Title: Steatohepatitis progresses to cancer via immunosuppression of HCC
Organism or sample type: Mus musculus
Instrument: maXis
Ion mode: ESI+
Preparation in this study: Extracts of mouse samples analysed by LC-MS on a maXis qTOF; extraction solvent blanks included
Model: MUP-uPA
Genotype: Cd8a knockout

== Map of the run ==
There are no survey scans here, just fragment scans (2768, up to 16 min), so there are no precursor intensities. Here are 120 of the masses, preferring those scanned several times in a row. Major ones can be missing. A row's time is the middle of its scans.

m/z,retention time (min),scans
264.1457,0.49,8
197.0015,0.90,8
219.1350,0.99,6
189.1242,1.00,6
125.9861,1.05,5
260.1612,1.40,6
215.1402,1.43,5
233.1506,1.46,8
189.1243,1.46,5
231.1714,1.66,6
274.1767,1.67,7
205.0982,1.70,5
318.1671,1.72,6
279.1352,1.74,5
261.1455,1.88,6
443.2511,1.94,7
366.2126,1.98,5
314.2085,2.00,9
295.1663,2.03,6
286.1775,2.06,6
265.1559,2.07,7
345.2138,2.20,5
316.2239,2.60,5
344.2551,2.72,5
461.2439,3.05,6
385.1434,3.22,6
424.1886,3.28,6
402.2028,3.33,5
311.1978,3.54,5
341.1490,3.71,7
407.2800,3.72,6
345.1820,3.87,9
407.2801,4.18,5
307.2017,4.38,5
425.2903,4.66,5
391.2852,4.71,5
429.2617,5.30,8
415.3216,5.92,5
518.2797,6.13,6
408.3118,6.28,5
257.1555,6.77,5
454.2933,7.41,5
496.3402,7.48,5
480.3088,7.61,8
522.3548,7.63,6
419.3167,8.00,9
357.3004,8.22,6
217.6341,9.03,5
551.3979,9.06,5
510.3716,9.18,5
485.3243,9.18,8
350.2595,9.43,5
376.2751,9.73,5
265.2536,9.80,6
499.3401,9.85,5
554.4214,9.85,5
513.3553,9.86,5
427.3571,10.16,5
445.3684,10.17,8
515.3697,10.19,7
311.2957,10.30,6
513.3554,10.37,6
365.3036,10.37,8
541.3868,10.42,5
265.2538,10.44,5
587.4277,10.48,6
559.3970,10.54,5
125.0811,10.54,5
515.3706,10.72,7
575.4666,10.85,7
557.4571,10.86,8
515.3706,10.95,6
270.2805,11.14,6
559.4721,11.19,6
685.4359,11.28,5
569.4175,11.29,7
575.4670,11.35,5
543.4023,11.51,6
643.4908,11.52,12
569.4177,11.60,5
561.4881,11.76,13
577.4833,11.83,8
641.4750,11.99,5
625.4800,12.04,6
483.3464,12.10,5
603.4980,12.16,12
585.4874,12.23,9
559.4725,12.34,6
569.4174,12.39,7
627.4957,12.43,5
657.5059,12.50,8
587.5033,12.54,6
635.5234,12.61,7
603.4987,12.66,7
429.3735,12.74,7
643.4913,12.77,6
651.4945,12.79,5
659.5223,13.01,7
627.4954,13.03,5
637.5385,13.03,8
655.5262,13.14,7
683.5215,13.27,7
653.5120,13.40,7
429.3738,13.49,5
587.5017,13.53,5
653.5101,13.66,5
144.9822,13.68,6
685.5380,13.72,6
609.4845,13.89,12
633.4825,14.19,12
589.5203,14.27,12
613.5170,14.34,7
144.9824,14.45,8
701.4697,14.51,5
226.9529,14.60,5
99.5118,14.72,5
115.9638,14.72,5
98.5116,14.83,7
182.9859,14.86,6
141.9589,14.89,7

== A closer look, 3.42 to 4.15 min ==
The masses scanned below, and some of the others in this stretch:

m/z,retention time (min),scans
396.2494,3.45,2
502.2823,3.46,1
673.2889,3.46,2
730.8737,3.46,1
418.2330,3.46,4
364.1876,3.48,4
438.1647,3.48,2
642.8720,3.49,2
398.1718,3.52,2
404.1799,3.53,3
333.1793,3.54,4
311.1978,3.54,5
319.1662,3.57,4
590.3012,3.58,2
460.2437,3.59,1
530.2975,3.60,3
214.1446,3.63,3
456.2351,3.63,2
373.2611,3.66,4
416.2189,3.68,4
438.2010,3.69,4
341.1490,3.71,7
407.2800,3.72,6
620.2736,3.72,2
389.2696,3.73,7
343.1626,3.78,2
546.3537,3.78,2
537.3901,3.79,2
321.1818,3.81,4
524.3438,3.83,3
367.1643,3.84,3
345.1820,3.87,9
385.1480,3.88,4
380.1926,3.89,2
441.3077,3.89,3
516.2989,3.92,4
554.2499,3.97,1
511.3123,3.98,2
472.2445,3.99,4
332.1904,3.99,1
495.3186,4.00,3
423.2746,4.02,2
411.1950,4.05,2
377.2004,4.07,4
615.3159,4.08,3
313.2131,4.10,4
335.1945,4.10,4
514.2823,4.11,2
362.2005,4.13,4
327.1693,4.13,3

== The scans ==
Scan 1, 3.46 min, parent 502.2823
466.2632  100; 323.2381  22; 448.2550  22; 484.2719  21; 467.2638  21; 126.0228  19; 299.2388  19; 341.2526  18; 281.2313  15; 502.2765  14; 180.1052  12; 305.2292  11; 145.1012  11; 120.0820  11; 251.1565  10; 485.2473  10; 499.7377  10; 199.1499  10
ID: Ion C25H44NO7S+, likely [M+H]+ of C25H43NO7S; structure open. Estimated probability 0.90. Likely class: Steroids and steroid derivatives.
Structure candidates for C25H43NO7S [M+H]+, most likely first: CC(CC(=O)NCCS(=O)(=O)O)C1CCC2C3C(O)C(O)C4CC(O)CCC4(C)C3CCC12C (in silico), p=14% | CC(CC(=O)NCCS(=O)(=O)O)C1CCC2C3C(O)CC4CC(O)CCC4(C)C3CC(O)C12C, p=6% | not listed, p=80%
Fragment ions: 120.0820 C8H10N+ | 126.0228 C2H8NO3S+ | 145.1012 C11H13+ | 180.1052 C7H18NO2S+ | 199.1499 C15H19+ | 281.2313 C18H33S+ | 323.2381 C23H31O+ | 341.2526 C20H37O2S+ | 448.2550 C25H38NO4S+ | 466.2632 C25H40NO5S+ | 484.2719 C25H42NO6S+

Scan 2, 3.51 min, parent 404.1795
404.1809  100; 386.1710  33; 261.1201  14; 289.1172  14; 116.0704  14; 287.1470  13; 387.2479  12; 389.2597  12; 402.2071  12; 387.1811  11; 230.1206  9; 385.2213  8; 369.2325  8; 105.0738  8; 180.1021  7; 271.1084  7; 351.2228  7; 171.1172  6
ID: Level 4: C21H23F2N3O3 | [M+H]+.
Fragment ions: 116.0704 C5H10NO2+ | 230.1206 C11H17FNO3+ | 261.1201 C15H15F2N2+ | 271.1084 C15H15N2O3+ | 289.1172 C16H15F2N2O+ | 386.1710 C21H22F2N3O2+ | 404.1809 C21H24F2N3O3+ (precursor)

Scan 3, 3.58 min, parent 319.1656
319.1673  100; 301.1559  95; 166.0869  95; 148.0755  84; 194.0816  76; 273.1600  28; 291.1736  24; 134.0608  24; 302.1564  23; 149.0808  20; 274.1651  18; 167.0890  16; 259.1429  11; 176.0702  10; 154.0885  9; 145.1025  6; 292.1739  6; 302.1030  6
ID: Ion C17H23N2O4+, likely [M+H]+ of C17H22N2O4; structure open. Estimated probability 0.94.
Fragment ions: 134.0608 C8H8NO+ | 145.1025 C11H13+ | 148.0755 C9H10NO+ | 166.0869 C9H12NO2+ | 176.0702 C10H10NO2+ | 194.0816 C10H12NO3+ | 259.1429 C15H19N2O2+ | 273.1600 C16H21N2O2+ | 291.1736 C16H23N2O3+ | 301.1559 C17H21N2O3+ | 319.1673 C17H23N2O4+ (precursor)

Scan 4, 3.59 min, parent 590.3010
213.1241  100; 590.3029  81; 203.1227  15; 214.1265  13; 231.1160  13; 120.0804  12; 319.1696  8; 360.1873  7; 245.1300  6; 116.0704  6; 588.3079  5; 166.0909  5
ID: Ion C29H44N5O6S+, likely [M+H]+ of C29H43N5O6S; structure open. Estimated probability 0.94. Likely class: Polypeptides.
Structure candidates for C29H43N5O6S [M+H]+, most likely first: CSCCC(NC(=O)C(N)C(C)C)C(=O)NC(Cc1ccccc1)C(=O)N1CCCC1C(=O)N1CCCC1C(=O)O (in silico), p=20% | not listed, p=80%
Fragment ions: 116.0704 C5H10NO2+ | 120.0804 C8H10N+ | 166.0909 C6H16NO2S+ | 203.1227 C9H19N2OS+ | 213.1241 C10H17N2O3+ | 245.1300 C14H17N2O2+ | 590.3029 C29H44N5O6S+ (precursor)

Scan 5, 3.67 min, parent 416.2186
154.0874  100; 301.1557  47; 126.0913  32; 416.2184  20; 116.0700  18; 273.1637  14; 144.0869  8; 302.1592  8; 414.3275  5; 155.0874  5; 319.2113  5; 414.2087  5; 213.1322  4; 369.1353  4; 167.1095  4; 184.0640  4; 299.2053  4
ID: Ion C22H30N3O5+, likely [M+H]+ of C22H29N3O5; structure open. Estimated probability 0.92.
Fragment ions: 116.0700 C5H10NO2+ | 126.0913 C7H12NO+ | 154.0874 C8H12NO2+ | 273.1637 C21H21+ | 301.1557 C17H21N2O3+ | 416.2184 C22H30N3O5+ (precursor)

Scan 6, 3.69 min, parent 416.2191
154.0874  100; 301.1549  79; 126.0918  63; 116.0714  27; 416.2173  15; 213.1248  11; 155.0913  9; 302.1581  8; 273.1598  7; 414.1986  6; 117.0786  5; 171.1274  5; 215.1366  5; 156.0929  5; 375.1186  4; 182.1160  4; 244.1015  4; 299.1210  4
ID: Ion C22H30N3O5+, likely [M+H]+ of C22H29N3O5; structure open. Estimated probability 0.94.
Fragment ions: 116.0714 C5H10NO2+ | 126.0918 C7H12NO+ | 154.0874 C8H12NO2+ | 213.1248 C10H17N2O3+ | 273.1598 C16H21N2O2+ | 299.1210 C20H15N2O+ | 301.1549 C17H21N2O3+ | 416.2173 C22H30N3O5+ (precursor)

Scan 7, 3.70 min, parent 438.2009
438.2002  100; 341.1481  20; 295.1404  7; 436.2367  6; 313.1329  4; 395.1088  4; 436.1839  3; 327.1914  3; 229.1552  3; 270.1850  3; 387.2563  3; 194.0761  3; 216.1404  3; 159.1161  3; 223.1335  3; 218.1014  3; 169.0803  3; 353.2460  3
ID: Elutes with scan 5, and the two masses fit one molecule, C22H29N3O5, as [M+H]+ there and [M+Na]+ here. So this ion is probably C22H29N3NaO5+.
Fragment ions: 194.0761 C5H12N3O5+ | 216.1404 C14H18NO+ | 223.1335 C13H19O3+ | 438.2002 C22H29N3NaO5+ (precursor)

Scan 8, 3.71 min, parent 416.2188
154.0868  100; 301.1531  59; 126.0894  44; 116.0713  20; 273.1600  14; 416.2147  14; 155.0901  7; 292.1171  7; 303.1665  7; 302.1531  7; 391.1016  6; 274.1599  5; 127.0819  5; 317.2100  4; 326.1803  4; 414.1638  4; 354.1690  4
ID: Ion C22H30N3O5+, likely [M+H]+ of C22H29N3O5; structure open. Estimated probability 0.92.
Fragment ions: 116.0713 C5H10NO2+ | 154.0868 C8H12NO2+ | 273.1600 C16H21N2O2+ | 274.1599 C20H20N+ | 292.1171 C15H18NO5+ | 301.1531 C17H21N2O3+ | 317.2100 C20H29O3+ | 354.1690 C21H24NO4+ | 416.2147 C22H30N3O5+ (precursor)

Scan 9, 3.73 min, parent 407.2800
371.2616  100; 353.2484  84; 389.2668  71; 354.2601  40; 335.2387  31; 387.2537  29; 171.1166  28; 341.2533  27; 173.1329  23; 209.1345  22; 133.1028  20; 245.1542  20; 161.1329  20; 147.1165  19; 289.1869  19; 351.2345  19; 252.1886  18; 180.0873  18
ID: Composition C24H39O5+; not identified further. Estimated probability 0.97.
Fragment ions: 133.1028 C10H13+ | 147.1165 C11H15+ | 161.1329 C12H17+ | 171.1166 C13H15+ | 173.1329 C13H17+ | 209.1345 C16H17+ | 245.1542 C16H21O2+ | 335.2387 C24H31O+ | 353.2484 C24H33O2+ | 371.2616 C24H35O3+ | 389.2668 C24H37O4+

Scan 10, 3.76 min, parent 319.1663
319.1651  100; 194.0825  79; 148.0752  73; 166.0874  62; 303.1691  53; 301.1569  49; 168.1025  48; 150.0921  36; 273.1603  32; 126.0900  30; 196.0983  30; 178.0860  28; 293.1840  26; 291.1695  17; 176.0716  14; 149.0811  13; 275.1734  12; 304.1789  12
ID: Ion formula probably C17H23N2O4+. Estimated probability 0.66.
Fragment ions: 148.0752 C9H10NO+ | 150.0921 C9H12NO+ | 166.0874 C9H12NO2+ | 168.1025 C9H14NO2+ | 176.0716 C10H10NO2+ | 178.0860 C10H12NO2+ | 194.0825 C10H12NO3+ | 196.0983 C10H14NO3+ | 273.1603 C16H21N2O2+ | 291.1695 C16H23N2O3+ | 301.1569 C17H21N2O3+ | 319.1651 C17H23N2O4+ (precursor)

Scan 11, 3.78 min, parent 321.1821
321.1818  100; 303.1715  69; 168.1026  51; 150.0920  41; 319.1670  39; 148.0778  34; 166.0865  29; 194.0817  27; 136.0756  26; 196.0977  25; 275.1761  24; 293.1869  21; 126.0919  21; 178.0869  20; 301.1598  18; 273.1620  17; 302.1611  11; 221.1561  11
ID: Ion C17H25N2O4+, likely [M+H]+ of C17H24N2O4; structure open. Estimated probability 0.95.
Fragment ions: 126.0919 C7H12NO+ | 136.0756 C8H10NO+ | 150.0920 C9H12NO+ | 166.0865 C9H12NO2+ | 168.1026 C9H14NO2+ | 178.0869 C10H12NO2+ | 194.0817 C10H12NO3+ | 196.0977 C10H14NO3+ | 221.1561 C14H21O2+ | 273.1620 C16H21N2O2+ | 275.1761 C16H23N2O2+ | 293.1869 C16H25N2O3+ | 303.1715 C17H23N2O3+ | 321.1818 C17H25N2O4+ (precursor)

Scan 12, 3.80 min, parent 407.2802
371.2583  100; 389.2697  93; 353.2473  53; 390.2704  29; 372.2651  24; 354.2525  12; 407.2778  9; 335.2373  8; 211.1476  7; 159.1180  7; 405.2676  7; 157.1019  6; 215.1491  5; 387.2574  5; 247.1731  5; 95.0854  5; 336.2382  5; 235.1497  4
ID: Composition C24H39O5+; not identified further. Estimated probability 1.00. Likely class: Steroids and steroid derivatives.
Fragment ions: 95.0854 C7H11+ | 157.1019 C12H13+ | 159.1180 C12H15+ | 211.1476 C16H19+ | 335.2373 C24H31O+ | 353.2473 C24H33O2+ | 371.2583 C24H35O3+ | 389.2697 C24H37O4+ | 407.2778 C24H39O5+ (precursor)

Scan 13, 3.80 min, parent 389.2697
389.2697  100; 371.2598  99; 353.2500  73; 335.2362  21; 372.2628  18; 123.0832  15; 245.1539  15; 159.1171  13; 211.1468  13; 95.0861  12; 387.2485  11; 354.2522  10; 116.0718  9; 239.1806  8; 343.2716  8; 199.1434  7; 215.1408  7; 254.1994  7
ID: Composition C24H37O4+; not identified further. Estimated probability 1.00. Likely class: Steroids and steroid derivatives.
Structure candidates, most likely first: 3,12-Diketocholanic acid, CC(CCC(=O)O)C1CCC2C3CCC4CC(=O)CCC4(C)C3CC(=O)C12C as [M+H]+, p=8% | 3beta,7alpha,12alpha-Trihydroxychol-5-en-24-oic Acid, CC(CCC(=O)O)C1CCC2C3C(O)C=C4CC(O)CCC4(C)C3CC(O)C12C as [M+H-H2O]+, p=4% | 3,7-Diketocholanic acid, CC(CCC(=O)O)C1CCC2C3C(=O)CC4CC(=O)CCC4(C)C3CCC12C as [M+H]+, p=3% | 7alpha-hydroxy-3-oxochol-4-en-24-oate, CC(CCC(=O)O)C1CCC2C3C(O)CC4=CC(=O)CCC4(C)C3CCC12C as [M+H]+, p=3% | not listed, p=82%
Fragment ions: 95.0861 C7H11+ | 159.1171 C12H15+ | 211.1468 C16H19+ | 239.1806 C18H23+ | 245.1539 C16H21O2+ | 335.2362 C24H31O+ | 353.2500 C24H33O2+ | 371.2598 C24H35O3+ | 389.2697 C24H37O4+ (precursor)

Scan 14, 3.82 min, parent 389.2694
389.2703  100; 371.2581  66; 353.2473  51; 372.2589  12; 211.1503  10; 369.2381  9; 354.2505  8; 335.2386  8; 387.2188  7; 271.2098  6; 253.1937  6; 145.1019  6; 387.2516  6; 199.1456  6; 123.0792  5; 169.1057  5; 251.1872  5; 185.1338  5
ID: Composition C24H37O4+; not identified further. Estimated probability 1.00. Likely class: Steroids and steroid derivatives.
Structure candidates, most likely first: 3beta-Hydroxy-11-oxo-5beta-chol-8-en-24-oic Acid, CC(CCC(=O)O)C1CCC2C3=C(C(=O)CC21C)C1(C)CCC(O)CC1CC3 as [M+H]+, p=4% | 3,12-Diketocholanic acid, CC(CCC(=O)O)C1CCC2C3CCC4CC(=O)CCC4(C)C3CC(=O)C12C as [M+H]+, p=4% | 3beta,7alpha,12alpha-Trihydroxychol-5-en-24-oic Acid, CC(CCC(=O)O)C1CCC2C3C(O)C=C4CC(O)CCC4(C)C3CC(O)C12C as [M+H-H2O]+, p=3% | not listed, p=89%
Fragment ions: 145.1019 C11H13+ | 185.1338 C14H17+ | 211.1503 C16H19+ | 253.1937 C19H25+ | 335.2386 C24H31O+ | 353.2473 C24H33O2+ | 371.2581 C24H35O3+ | 389.2703 C24H37O4+ (precursor)

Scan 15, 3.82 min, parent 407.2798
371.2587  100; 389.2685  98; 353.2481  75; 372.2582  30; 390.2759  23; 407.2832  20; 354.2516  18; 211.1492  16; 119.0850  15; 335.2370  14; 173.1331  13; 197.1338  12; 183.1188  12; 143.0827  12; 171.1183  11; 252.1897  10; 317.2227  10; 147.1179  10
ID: Composition C24H39O5+; not identified further. Estimated probability 1.00. Likely class: Steroids and steroid derivatives.
Fragment ions: 119.0850 C9H11+ | 147.1179 C11H15+ | 171.1183 C13H15+ | 173.1331 C13H17+ | 183.1188 C14H15+ | 197.1338 C15H17+ | 211.1492 C16H19+ | 335.2370 C24H31O+ | 353.2481 C24H33O2+ | 371.2587 C24H35O3+ | 389.2685 C24H37O4+ | 407.2832 C24H39O5+ (precursor)

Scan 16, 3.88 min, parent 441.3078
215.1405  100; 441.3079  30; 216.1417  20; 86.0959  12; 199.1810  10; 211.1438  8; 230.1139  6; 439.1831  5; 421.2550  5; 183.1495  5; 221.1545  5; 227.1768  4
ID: Ion C22H41N4O5+, likely [M+H]+ of C22H40N4O5; structure open. Estimated probability 0.93. Likely class: Polypeptides.
Structure candidates for C22H40N4O5 [M+H]+, most likely first: CC(C)CC(N)C(=O)NC(CC(C)C)C(=O)N1CCCC1C(=O)NC(C(=O)O)C(C)C (in silico), p=5% | CCC(C)C(NC(=O)C(N)CC(C)C)C(=O)N1CCCC1C(=O)NC(C(=O)O)C(C)C (in silico), p=3% | CCC(C)C(N)C(=O)NC(CC(C)C)C(=O)N1CCCC1C(=O)NC(C(=O)O)C(C)C (in silico), p=3% | not listed, p=89%
Fragment ions: 86.0959 C5H12N+ | 183.1495 C10H19N2O+ | 199.1810 C11H23N2O+ | 211.1438 C11H19N2O2+ | 215.1405 C10H19N2O3+ | 221.1545 C14H21O2+ | 227.1768 C12H23N2O2+ | 230.1139 C9H16N3O4+ | 441.3079 C22H41N4O5+ (precursor)

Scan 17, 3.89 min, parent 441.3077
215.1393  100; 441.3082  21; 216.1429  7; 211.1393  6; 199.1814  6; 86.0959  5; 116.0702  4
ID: Ion C22H41N4O5+, likely [M+H]+ of C22H40N4O5; structure open. Estimated probability 0.95. Likely class: Polypeptides.
Structure candidates for C22H40N4O5 [M+H]+, most likely first: CC(C)CC(N)C(=O)NC(CC(C)C)C(=O)N1CCCC1C(=O)NC(C(=O)O)C(C)C (in silico), p=5% | CCC(C)C(NC(=O)C(N)CC(C)C)C(=O)N1CCCC1C(=O)NC(C(=O)O)C(C)C (in silico), p=3% | CCC(C)C(N)C(=O)NC(CC(C)C)C(=O)N1CCCC1C(=O)NC(C(=O)O)C(C)C (in silico), p=3% | not listed, p=89%
Fragment ions: 86.0959 C5H12N+ | 116.0702 C5H10NO2+ | 199.1814 C11H23N2O+ | 211.1393 C6H19N4O4+ | 215.1393 C10H19N2O3+ | 441.3082 C22H41N4O5+ (precursor)

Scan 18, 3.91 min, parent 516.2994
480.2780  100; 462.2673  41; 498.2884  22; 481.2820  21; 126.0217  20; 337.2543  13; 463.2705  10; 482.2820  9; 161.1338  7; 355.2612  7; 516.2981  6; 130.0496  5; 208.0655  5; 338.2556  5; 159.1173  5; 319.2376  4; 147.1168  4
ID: [M+H]+ of C26H45NO7S. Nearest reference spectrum taurohyocholic acid, CC(CCC(=O)NCCS(=O)(=O)O)C1CCC2C3C(O)C(O)C4CC(O)CCC4(C)C3CCC12C; the fit is partial, so an isomer is as likely. Compound class: Lipids and lipid-like molecules / Steroids and steroid derivatives.
Fragment ions: 126.0217 C2H8NO3S+ | 355.2612 C24H35O2+ | 462.2673 C26H40NO4S+ | 480.2780 C26H42NO5S+ | 498.2884 C26H44NO6S+ | 516.2981 C26H46NO7S+ (precursor)

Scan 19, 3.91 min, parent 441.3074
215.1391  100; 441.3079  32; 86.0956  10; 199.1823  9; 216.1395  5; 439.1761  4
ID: Ion C22H41N4O5+, likely [M+H]+ of C22H40N4O5; structure open. Estimated probability 0.96. Likely class: Polypeptides.
Structure candidates for C22H40N4O5 [M+H]+, most likely first: CC(C)CC(N)C(=O)NC(CC(C)C)C(=O)N1CCCC1C(=O)NC(C(=O)O)C(C)C (in silico), p=5% | CCC(C)C(NC(=O)C(N)CC(C)C)C(=O)N1CCCC1C(=O)NC(C(=O)O)C(C)C (in silico), p=3% | CCC(C)C(N)C(=O)NC(CC(C)C)C(=O)N1CCCC1C(=O)NC(C(=O)O)C(C)C (in silico), p=3% | not listed, p=89%
Fragment ions: 86.0956 C5H12N+ | 199.1823 C11H23N2O+ | 215.1391 C10H19N2O3+ | 441.3079 C22H41N4O5+ (precursor)

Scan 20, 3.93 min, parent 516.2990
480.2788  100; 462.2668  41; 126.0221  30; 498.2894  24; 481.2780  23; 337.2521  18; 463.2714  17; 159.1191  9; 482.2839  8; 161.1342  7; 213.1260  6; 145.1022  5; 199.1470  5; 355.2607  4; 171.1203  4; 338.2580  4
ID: [M+H]+ of C26H45NO7S. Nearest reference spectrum taurohyocholic acid, CC(CCC(=O)NCCS(=O)(=O)O)C1CCC2C3C(O)C(O)C4CC(O)CCC4(C)C3CCC12C; the fit is partial, so an isomer is as likely. Compound class: Steroids and steroid derivatives.
Fragment ions: 126.0221 C2H8NO3S+ | 337.2521 C24H33O+ | 462.2668 C26H40NO4S+ | 480.2788 C26H42NO5S+ | 498.2894 C26H44NO6S+

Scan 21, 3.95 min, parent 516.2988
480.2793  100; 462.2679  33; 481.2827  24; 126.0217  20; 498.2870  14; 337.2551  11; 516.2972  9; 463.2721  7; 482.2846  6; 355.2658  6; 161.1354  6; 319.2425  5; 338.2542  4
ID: Tentative: taurohyocholic acid (C26H45NO7S, [M+H]+), CC(CCC(=O)NCCS(=O)(=O)O)C1CCC2C3C(O)C(O)C4CC(O)CCC4(C)C3CCC12C, or a close isomer. (Lipids and lipid-like molecules / Steroids and steroid derivatives).
Fragment ions: 126.0217 C2H8NO3S+ | 319.2425 C24H31+ | 462.2679 C26H40NO4S+ | 480.2793 C26H42NO5S+ | 498.2870 C26H44NO6S+ | 516.2972 C26H46NO7S+ (precursor)

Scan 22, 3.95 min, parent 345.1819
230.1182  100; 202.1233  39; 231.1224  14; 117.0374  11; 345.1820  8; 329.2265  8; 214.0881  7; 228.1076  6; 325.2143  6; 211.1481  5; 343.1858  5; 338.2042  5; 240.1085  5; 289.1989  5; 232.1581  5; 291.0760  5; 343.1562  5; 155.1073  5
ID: Ion C19H25N2O4+, likely [M+H]+ of C19H24N2O4; structure open. Estimated probability 0.92.
Fragment ions: 155.1073 C9H15O2+ | 202.1233 C13H16NO+ | 211.1481 C16H19+ | 214.0881 C13H12NO2+ | 230.1182 C14H16NO2+ | 345.1820 C19H25N2O4+ (precursor)

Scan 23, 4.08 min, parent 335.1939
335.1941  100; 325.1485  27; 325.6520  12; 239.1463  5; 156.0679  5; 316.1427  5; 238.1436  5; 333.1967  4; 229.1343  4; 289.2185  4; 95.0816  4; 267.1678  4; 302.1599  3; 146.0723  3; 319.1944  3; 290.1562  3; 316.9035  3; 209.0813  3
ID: Ion formula probably C16H28N2NaO4+. This ion alone may not settle the call.

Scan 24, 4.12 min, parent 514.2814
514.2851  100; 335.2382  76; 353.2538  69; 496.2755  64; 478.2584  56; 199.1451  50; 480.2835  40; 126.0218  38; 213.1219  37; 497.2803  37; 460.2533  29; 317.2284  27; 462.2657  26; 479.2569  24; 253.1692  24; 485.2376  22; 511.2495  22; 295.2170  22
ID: Ion formula probably C26H44NO7S+. This scan alone may not settle the call. Estimated probability 0.85.
Structure candidates for C26H43NO7S [M+H]+, most likely first: 7-oxo-taurodeoxycholate, CC(CCC(=O)NCCS(=O)(=O)O)C1CCC2C3C(=O)CC4CC(O)CCC4(C)C3CC(O)C12C, p=23% | CC(CCC(=O)NCCS(=O)(=O)O)C1CCC2C3C(=O)C(O)C4CC(O)CCC4(C)C3CCC12C (in silico), p=9% | not listed, p=68%
Fragment ions: 126.0218 C2H8NO3S+ | 335.2382 C24H31O+ | 460.2533 C26H38NO4S+ | 496.2755 C26H42NO6S+ | 514.2851 C26H44NO7S+ (precursor)

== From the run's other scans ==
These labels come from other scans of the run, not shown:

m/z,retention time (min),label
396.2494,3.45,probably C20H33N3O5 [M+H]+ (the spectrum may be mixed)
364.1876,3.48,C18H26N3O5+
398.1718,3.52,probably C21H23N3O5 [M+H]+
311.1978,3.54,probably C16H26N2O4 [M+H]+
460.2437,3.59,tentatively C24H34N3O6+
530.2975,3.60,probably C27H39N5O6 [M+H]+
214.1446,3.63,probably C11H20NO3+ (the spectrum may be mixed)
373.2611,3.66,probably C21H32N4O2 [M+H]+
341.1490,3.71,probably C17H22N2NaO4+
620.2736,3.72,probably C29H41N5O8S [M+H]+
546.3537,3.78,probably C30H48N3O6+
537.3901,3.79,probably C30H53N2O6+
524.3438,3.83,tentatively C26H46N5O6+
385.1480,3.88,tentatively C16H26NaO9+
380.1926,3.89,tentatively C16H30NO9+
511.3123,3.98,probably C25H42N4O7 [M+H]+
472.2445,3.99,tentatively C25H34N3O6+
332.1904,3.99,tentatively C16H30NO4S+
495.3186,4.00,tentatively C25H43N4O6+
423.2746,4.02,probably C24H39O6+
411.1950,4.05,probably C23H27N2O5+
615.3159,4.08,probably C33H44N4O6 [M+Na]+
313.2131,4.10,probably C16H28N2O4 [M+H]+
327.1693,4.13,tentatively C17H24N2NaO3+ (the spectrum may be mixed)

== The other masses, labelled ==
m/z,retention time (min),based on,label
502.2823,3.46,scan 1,probably C25H43NO7S [M+H]+
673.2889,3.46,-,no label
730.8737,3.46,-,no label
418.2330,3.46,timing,probably [M+Na]+ of the molecule that gives 396.2494 (C20H33N3O5)
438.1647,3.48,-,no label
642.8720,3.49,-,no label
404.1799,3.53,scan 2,probably C21H23F2N3O3 [M+H]+
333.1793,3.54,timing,probably [M+Na]+ of the molecule that gives 311.1978 (C16H26N2O4)
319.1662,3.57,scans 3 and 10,probably C17H22N2O4 [M+H]+
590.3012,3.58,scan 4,probably C29H43N5O6S [M+H]+
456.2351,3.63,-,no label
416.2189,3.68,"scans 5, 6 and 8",probably C22H29N3O5 [M+H]+
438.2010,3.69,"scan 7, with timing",probably [M+Na]+ of the molecule that gives 416.2189 (C22H29N3O5)
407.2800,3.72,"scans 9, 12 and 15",C24H39O5+
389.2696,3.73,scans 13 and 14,C24H37O4+
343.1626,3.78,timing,probably [M+Na]+ of the molecule that gives 321.1818 (C17H24N2O4)
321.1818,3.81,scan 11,probably C17H24N2O4 [M+H]+
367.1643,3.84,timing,probably [M+Na]+ of the molecule that gives 345.1820 (C19H24N2O4)
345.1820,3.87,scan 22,probably C19H24N2O4 [M+H]+
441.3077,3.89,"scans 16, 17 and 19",probably C22H40N4O5 [M+H]+
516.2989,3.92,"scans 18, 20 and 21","tentatively taurohyocholic acid or an isomer, C26H45NO7S [M+H]+"
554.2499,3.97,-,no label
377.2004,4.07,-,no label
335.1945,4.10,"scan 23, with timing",probably [M+Na]+ of the molecule that gives 313.2131 (C16H28N2O4)
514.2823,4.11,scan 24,tentatively C26H44NO7S+
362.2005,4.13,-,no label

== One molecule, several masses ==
- At 3.45 min, 2 masses probably come from one molecule, C20H33N3O5: 396.2494 [M+H]+ and 418.2330 [M+Na]+.
- At 3.54 min, 2 masses probably come from one molecule, C16H26N2O4: 311.1978 [M+H]+ and 333.1793 [M+Na]+.
- At 3.68 min, 2 masses probably come from one molecule, C22H29N3O5: 416.2189 [M+H]+ and 438.2010 [M+Na]+.
- At 3.81 min, 2 masses probably come from one molecule, C17H24N2O4: 321.1818 [M+H]+ and 343.1626 [M+Na]+.
- At 3.87 min, 2 masses probably come from one molecule, C19H24N2O4: 345.1820 [M+H]+ and 367.1643 [M+Na]+.
- At 4.10 min, 2 masses probably come from one molecule, C16H28N2O4: 313.2131 [M+H]+ and 335.1945 [M+Na]+.